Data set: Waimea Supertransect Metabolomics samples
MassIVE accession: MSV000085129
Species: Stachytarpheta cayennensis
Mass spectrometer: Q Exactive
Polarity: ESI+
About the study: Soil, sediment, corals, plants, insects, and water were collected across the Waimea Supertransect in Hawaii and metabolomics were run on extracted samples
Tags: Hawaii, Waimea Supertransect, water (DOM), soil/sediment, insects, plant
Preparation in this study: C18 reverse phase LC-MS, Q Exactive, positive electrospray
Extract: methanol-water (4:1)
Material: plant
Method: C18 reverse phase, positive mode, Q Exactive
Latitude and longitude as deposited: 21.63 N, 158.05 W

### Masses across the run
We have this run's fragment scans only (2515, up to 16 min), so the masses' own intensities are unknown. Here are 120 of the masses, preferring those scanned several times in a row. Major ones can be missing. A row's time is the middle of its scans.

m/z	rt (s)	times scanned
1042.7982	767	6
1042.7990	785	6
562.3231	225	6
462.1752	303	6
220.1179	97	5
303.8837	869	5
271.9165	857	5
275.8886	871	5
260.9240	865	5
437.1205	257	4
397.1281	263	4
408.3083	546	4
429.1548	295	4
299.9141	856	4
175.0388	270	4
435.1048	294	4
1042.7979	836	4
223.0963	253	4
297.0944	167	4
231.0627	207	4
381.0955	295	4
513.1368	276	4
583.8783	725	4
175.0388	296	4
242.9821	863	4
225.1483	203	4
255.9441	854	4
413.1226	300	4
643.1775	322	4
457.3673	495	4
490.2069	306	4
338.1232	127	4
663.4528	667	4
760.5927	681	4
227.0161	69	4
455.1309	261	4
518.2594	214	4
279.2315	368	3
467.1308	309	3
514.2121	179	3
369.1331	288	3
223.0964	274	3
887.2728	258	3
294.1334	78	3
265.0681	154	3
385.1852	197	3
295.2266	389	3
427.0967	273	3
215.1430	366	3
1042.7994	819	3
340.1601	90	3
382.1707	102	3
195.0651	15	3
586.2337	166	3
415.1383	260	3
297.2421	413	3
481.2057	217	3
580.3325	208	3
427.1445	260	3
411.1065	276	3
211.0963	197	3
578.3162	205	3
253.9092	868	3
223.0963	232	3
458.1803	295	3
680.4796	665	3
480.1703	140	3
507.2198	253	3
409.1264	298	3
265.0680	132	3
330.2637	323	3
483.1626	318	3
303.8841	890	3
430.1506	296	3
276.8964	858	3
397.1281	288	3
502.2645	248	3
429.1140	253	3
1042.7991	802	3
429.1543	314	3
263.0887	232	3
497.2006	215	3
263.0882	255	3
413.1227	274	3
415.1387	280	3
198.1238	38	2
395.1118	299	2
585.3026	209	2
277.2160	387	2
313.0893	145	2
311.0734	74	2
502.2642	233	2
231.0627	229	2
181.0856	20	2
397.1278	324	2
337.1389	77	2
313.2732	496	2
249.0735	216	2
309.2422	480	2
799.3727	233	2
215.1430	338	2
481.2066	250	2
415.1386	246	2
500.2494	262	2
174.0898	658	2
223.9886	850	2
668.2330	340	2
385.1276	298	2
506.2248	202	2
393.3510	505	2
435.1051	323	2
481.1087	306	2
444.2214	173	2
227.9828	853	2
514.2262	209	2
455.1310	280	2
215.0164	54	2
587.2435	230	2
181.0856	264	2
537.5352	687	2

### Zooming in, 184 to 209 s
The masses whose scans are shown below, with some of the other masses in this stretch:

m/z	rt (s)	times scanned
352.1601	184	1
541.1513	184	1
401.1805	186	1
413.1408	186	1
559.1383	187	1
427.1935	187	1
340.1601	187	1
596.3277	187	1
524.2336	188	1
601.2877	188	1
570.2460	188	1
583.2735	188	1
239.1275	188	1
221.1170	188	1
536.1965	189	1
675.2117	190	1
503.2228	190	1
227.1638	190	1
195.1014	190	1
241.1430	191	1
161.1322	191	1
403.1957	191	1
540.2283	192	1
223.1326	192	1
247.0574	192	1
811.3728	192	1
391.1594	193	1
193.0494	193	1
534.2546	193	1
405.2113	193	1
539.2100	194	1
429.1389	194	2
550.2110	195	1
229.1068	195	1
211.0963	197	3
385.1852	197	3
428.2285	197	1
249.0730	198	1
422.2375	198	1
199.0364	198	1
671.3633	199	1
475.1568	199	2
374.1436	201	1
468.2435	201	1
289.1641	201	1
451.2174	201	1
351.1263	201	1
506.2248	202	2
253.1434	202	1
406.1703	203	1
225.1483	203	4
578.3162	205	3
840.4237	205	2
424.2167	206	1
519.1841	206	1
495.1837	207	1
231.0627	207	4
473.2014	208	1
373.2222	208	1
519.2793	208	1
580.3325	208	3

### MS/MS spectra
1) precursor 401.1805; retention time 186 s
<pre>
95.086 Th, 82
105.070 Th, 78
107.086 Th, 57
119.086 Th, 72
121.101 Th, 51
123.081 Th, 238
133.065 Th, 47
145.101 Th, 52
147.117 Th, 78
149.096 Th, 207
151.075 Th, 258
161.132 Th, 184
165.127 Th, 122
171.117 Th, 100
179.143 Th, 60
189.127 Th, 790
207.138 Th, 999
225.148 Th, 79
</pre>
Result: Fragments: 207.138 C13H19O2+, 189.127 C13H17O+, 151.075 C9H11O2+. Likely formula C19H28O9 ([M+H]+, ion C19H29O9+).

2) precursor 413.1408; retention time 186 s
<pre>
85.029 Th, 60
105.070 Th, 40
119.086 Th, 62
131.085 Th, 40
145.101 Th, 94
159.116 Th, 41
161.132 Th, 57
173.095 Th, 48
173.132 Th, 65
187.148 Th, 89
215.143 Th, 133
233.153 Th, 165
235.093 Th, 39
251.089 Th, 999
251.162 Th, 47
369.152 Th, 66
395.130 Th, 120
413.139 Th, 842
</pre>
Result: Neutral losses: C6H10O5 to 251.089. By mass alone: 161.132 C12H17+, 145.101 C11H13+, 119.086 C9H11+, 85.029 C4H5O2+.

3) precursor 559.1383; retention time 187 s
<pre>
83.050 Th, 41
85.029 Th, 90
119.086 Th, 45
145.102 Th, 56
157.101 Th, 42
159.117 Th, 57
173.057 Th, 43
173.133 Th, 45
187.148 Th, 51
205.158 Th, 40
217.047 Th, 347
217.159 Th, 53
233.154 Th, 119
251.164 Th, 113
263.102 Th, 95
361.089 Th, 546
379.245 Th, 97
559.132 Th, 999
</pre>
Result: By mass alone: 173.133 C13H17+, 159.117 C12H15+, 145.102 C11H13+, 119.086 C9H11+, 85.029 C4H5O2+.

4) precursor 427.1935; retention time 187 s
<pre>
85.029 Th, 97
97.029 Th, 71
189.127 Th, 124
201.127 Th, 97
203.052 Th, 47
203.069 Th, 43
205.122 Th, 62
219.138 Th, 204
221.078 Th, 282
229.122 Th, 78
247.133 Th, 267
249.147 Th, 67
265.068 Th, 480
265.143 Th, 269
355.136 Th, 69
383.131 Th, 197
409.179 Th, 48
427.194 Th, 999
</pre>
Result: Tentative composition C19H32NaO9+.

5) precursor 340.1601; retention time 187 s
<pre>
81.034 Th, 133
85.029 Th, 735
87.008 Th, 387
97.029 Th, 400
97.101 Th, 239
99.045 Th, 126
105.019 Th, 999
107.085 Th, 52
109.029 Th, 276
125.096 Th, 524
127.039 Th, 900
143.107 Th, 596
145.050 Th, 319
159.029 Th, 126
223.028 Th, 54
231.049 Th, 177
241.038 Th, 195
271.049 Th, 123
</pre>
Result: Assigned ions: 143.107 C8H15O2+, 127.039 C6H7O3+, 125.096 C8H13O+, 105.019 C3H5O4+, 97.029 C5H5O2+, 85.029 C4H5O2+. Likely formula C13H22O9 ([M+NH4]+, ion C13H26NO9+).

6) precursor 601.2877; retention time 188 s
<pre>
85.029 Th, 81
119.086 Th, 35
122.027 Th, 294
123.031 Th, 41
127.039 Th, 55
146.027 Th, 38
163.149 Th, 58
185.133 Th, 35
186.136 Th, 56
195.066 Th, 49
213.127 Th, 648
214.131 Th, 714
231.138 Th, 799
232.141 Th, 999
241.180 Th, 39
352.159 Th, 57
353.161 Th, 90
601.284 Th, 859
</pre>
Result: By mass alone: 163.149 C12H19+, 127.039 C6H7O3+, 85.029 C4H5O2+.

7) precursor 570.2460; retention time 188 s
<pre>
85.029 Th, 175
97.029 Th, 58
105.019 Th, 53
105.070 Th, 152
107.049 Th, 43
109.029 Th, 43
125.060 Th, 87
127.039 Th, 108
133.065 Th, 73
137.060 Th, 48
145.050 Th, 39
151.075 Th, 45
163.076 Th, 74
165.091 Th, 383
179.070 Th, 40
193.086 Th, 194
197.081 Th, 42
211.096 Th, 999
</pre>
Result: By mass alone: 127.039 C6H7O3+, 125.060 C7H9O2+, 105.070 C8H9+, 97.029 C5H5O2+, 85.029 C4H5O2+. Ranked ion formulas (unconfirmed): C32H37NNaO7+, score 0.09.

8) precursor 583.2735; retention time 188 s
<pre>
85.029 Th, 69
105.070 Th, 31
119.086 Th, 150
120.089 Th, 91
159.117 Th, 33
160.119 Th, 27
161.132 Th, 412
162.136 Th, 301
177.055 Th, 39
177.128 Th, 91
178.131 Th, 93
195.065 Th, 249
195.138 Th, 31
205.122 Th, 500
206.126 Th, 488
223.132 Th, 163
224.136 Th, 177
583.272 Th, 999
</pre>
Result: Tentative composition C27H44NaO12+. Another ion of the same compound would help confirm this.

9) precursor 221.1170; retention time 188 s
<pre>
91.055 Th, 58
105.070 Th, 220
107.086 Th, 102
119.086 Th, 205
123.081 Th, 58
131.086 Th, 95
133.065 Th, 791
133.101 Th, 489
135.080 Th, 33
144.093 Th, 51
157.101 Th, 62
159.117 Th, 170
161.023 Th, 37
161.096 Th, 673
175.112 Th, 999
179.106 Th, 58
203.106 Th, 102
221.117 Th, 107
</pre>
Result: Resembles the [M+H]+ spectrum of Terrecyclic Acid (C=C1C(=O)CC2C3CCC(C(=O)O)C12CC3(C)C, m/z 249.1485); the precursor differs by -C2H4. Formula C13H16O3, [M+H]+. Treat the relationship as a lead only.

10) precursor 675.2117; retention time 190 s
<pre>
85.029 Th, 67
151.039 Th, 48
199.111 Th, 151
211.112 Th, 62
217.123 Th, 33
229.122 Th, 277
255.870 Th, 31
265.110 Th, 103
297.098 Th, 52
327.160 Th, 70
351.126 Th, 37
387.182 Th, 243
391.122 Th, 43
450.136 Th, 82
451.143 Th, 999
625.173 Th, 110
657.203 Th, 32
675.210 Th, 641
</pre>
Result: By mass alone: 85.029 C4H5O2+.

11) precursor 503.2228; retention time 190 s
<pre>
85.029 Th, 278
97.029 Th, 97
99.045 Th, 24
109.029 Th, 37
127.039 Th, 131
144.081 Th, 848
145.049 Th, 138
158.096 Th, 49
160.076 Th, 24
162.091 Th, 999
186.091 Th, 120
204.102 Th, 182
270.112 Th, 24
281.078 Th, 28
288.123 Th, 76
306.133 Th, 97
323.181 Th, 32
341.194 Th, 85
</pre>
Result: Likely formula C22H31NO11 ([M+NH4]+, ion C22H35N2O11+).

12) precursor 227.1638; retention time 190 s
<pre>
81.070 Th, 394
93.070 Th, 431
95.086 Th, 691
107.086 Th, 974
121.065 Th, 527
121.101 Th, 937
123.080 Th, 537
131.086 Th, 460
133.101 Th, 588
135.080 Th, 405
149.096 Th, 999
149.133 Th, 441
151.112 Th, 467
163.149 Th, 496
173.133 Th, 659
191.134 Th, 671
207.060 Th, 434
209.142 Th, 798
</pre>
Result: Assigned ions: 173.133 C13H17+, 149.096 C10H13O+, 133.101 C10H13+, 121.101 C9H13+, 107.086 C8H11+, 95.086 C7H11+. Likely formula C13H22O3 ([M+H]+, ion C13H23O3+).

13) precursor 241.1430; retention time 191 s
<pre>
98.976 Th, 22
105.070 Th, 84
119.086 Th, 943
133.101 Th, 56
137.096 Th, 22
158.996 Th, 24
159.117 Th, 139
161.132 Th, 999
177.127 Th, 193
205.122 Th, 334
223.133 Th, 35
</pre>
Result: Composition C13H21O4+; not identified further.

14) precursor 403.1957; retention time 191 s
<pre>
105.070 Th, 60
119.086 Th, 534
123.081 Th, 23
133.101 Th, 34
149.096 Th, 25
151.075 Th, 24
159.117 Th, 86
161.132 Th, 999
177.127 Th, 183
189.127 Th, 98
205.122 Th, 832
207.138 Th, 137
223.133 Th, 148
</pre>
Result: Composition C19H31O9+; not identified further.

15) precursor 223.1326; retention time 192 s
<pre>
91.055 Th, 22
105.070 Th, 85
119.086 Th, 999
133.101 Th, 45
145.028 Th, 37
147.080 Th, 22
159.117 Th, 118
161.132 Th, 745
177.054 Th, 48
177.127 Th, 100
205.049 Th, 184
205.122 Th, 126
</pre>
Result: Composition C13H19O3+; not identified further.

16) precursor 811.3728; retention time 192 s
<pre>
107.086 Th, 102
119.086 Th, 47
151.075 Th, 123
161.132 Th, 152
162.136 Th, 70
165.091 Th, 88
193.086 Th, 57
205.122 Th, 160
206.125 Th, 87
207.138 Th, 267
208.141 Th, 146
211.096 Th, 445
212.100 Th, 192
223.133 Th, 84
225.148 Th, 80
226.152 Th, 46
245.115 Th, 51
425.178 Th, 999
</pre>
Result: By mass alone: 161.132 C12H17+, 107.086 C8H11+.

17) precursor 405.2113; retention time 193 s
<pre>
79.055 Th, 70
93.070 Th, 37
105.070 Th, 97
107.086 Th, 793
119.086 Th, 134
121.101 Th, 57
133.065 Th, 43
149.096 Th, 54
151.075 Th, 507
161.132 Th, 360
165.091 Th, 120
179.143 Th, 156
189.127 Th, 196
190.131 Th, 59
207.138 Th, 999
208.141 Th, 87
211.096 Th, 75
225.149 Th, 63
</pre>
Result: Assigned product ions: 207.138 C13H19O2+, 151.075 C9H11O2+, 107.086 C8H11+. Likely formula C19H32O9 ([M+H]+, ion C19H33O9+).

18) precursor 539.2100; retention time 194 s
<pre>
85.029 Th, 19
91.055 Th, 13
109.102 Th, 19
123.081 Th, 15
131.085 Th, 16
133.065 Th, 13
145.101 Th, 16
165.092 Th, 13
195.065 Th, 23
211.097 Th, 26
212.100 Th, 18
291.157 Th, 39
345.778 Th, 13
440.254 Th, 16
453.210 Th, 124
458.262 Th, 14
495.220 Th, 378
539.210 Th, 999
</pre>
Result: Fragment formulas: 495.220 C23H36NaO10+, 453.210 C21H34NaO9+. Likely formula C24H36O12 ([M+Na]+, ion C24H36NaO12+).

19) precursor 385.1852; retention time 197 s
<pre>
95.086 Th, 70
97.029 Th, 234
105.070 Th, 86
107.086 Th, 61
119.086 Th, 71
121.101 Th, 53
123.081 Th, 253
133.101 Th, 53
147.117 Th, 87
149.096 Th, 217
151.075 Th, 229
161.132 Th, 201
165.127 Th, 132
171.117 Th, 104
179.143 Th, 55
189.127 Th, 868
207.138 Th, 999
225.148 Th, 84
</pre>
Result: Fragments: 207.138 C13H19O2+, 189.127 C13H17O+. Likely formula C19H28O8 ([M+H]+, ion C19H29O8+).

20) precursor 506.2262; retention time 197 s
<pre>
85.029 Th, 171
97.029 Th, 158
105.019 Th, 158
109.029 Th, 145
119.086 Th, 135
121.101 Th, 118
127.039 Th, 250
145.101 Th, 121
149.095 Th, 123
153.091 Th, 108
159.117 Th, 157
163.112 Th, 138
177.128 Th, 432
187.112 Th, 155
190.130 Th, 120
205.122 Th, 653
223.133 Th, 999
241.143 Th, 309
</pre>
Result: By mass alone: 159.117 C12H15+, 127.039 C6H7O3+, 105.019 C3H5O4+, 97.029 C5H5O2+, 85.029 C4H5O2+.

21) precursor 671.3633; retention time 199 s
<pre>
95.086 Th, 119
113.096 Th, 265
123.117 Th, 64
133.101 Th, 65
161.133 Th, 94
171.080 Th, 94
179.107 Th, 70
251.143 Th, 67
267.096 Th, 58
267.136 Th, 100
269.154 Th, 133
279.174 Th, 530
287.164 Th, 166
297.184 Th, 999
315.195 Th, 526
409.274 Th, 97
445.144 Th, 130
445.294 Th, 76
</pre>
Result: Fragment formulas: 297.184 C20H25O2+, 279.174 C20H23O+. Tentative composition C34H55O13+.

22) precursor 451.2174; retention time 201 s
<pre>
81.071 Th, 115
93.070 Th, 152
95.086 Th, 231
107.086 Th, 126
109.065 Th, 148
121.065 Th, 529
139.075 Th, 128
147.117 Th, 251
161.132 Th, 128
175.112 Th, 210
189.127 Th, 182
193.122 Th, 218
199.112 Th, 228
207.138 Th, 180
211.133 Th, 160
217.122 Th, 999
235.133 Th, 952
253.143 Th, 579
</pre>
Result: Peaks explained: 253.143 C14H21O4+, 235.133 C14H19O3+, 217.122 C14H17O2+, 121.065 C8H9O+. Likely formula C20H34O11 ([M+H]+, ion C20H35O11+).
Chance of each structure for C20H34O11 [M+H]+: CC(CC=CCC(C)C(CC(=O)O)OC1OC(CO)C(O)C(O)C1O)C(O)CC(=O)O, p=0.24 | other, p=0.76

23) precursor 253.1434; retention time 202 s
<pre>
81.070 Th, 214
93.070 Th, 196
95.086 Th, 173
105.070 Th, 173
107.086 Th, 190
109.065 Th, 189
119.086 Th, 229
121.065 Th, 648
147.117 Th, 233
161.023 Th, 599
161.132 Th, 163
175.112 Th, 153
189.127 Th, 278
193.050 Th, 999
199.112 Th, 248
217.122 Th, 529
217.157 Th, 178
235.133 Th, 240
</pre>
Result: Neutral losses: H2O to 235.133, 2 H2O to 217.122, 3 H2O to 199.112, CH2O2 + H2O to 189.127. Likely formula C14H20O4 ([M+H]+, ion C14H21O4+).

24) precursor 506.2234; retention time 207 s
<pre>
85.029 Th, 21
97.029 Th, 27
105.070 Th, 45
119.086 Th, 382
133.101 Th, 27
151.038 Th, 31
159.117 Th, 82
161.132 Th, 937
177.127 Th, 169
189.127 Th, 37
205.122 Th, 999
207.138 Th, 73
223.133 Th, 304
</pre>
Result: Fragment formulas: 223.133 C13H19O3+, 205.122 C13H17O2+, 161.132 C12H17+, 119.086 C9H11+. Likely formula C22H32O12 ([M+NH4]+, ion C22H36NO12+).

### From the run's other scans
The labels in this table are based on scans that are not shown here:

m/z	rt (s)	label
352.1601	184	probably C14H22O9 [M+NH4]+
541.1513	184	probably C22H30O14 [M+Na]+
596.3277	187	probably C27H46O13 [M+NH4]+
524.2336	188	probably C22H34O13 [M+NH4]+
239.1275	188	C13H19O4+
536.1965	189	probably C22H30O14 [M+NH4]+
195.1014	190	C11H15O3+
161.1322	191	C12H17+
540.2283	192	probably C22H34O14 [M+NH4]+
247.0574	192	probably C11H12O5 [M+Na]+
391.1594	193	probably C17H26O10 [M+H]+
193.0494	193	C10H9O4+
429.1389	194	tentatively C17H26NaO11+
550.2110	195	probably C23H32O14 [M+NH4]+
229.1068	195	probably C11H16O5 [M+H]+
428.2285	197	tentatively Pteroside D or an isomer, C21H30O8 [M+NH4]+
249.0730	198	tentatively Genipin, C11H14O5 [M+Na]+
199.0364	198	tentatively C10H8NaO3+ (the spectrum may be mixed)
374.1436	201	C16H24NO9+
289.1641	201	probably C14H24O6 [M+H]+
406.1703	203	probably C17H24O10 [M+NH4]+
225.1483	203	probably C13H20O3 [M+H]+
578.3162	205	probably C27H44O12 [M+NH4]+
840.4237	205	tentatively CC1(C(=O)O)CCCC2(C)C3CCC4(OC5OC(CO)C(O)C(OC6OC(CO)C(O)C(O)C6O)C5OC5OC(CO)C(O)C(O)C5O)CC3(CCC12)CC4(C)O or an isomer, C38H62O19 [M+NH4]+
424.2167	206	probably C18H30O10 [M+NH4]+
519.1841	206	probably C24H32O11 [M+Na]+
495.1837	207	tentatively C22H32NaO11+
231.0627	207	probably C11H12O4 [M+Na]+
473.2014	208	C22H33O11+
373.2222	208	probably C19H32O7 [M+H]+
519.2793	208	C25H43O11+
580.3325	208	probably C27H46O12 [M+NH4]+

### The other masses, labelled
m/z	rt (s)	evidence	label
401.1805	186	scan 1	probably C19H28O9 [M+H]+
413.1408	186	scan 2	not assigned
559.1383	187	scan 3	not assigned
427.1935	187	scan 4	tentatively C19H32NaO9+
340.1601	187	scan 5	probably C13H22O9 [M+NH4]+
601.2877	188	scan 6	not assigned
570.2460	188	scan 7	not assigned
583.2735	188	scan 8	tentatively C27H44NaO12+
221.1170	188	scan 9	probably C13H16O3 [M+H]+
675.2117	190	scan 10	not assigned
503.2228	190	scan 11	probably C22H31NO11 [M+NH4]+
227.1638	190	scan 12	probably C13H22O3 [M+H]+
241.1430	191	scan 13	C13H21O4+
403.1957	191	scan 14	C19H31O9+
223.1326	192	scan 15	C13H19O3+
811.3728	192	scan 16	not assigned
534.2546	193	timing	probably [M+NH4]+ of the molecule that gives 539.2100 (C24H36O12)
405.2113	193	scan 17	probably C19H32O9 [M+H]+
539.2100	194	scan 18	probably C24H36O12 [M+Na]+
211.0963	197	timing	probably [M+H-H2O]+ of the molecule that gives 229.1068 (C11H16O5)
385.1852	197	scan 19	probably C19H28O8 [M+H]+
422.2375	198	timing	probably [M+NH4]+ of the molecule that gives 405.2113 (C19H32O9)
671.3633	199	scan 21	tentatively C34H55O13+
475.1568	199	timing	probably [2M+Na]+ of the molecule that gives 249.0730 (tentatively Genipin)
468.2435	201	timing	probably [M+NH4]+ of the molecule that gives 451.2174 (C20H34O11)
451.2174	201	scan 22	probably C20H34O11 [M+H]+
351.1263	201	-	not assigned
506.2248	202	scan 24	probably C22H32O12 [M+NH4]+
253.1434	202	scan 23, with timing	probably [M+H-2H2O]+ of the molecule that gives 289.1641 (C14H24O6)

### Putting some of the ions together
- At 193 s, 2 masses probably come from one molecule, C19H32O9: 405.2113 [M+H]+ and 422.2375 [M+NH4]+.
- At 194 s, 2 masses probably come from one molecule, C24H36O12: 539.2100 [M+Na]+ and 534.2546 [M+NH4]+.
- At 195 s, 2 masses probably come from one molecule, C11H16O5: 229.1068 [M+H]+ and 211.0963 [M+H-H2O]+.
- At 198 s, 2 masses probably come from one molecule, tentatively Genipin (C11H14O5): 249.0730 [M+Na]+ and 475.1568 [2M+Na]+.
- At 201 s, 2 masses probably come from one molecule, C14H24O6: 289.1641 [M+H]+ and 253.1434 [M+H-2H2O]+.
- At 201 s, 2 masses probably come from one molecule, C20H34O11: 451.2174 [M+H]+ and 468.2435 [M+NH4]+.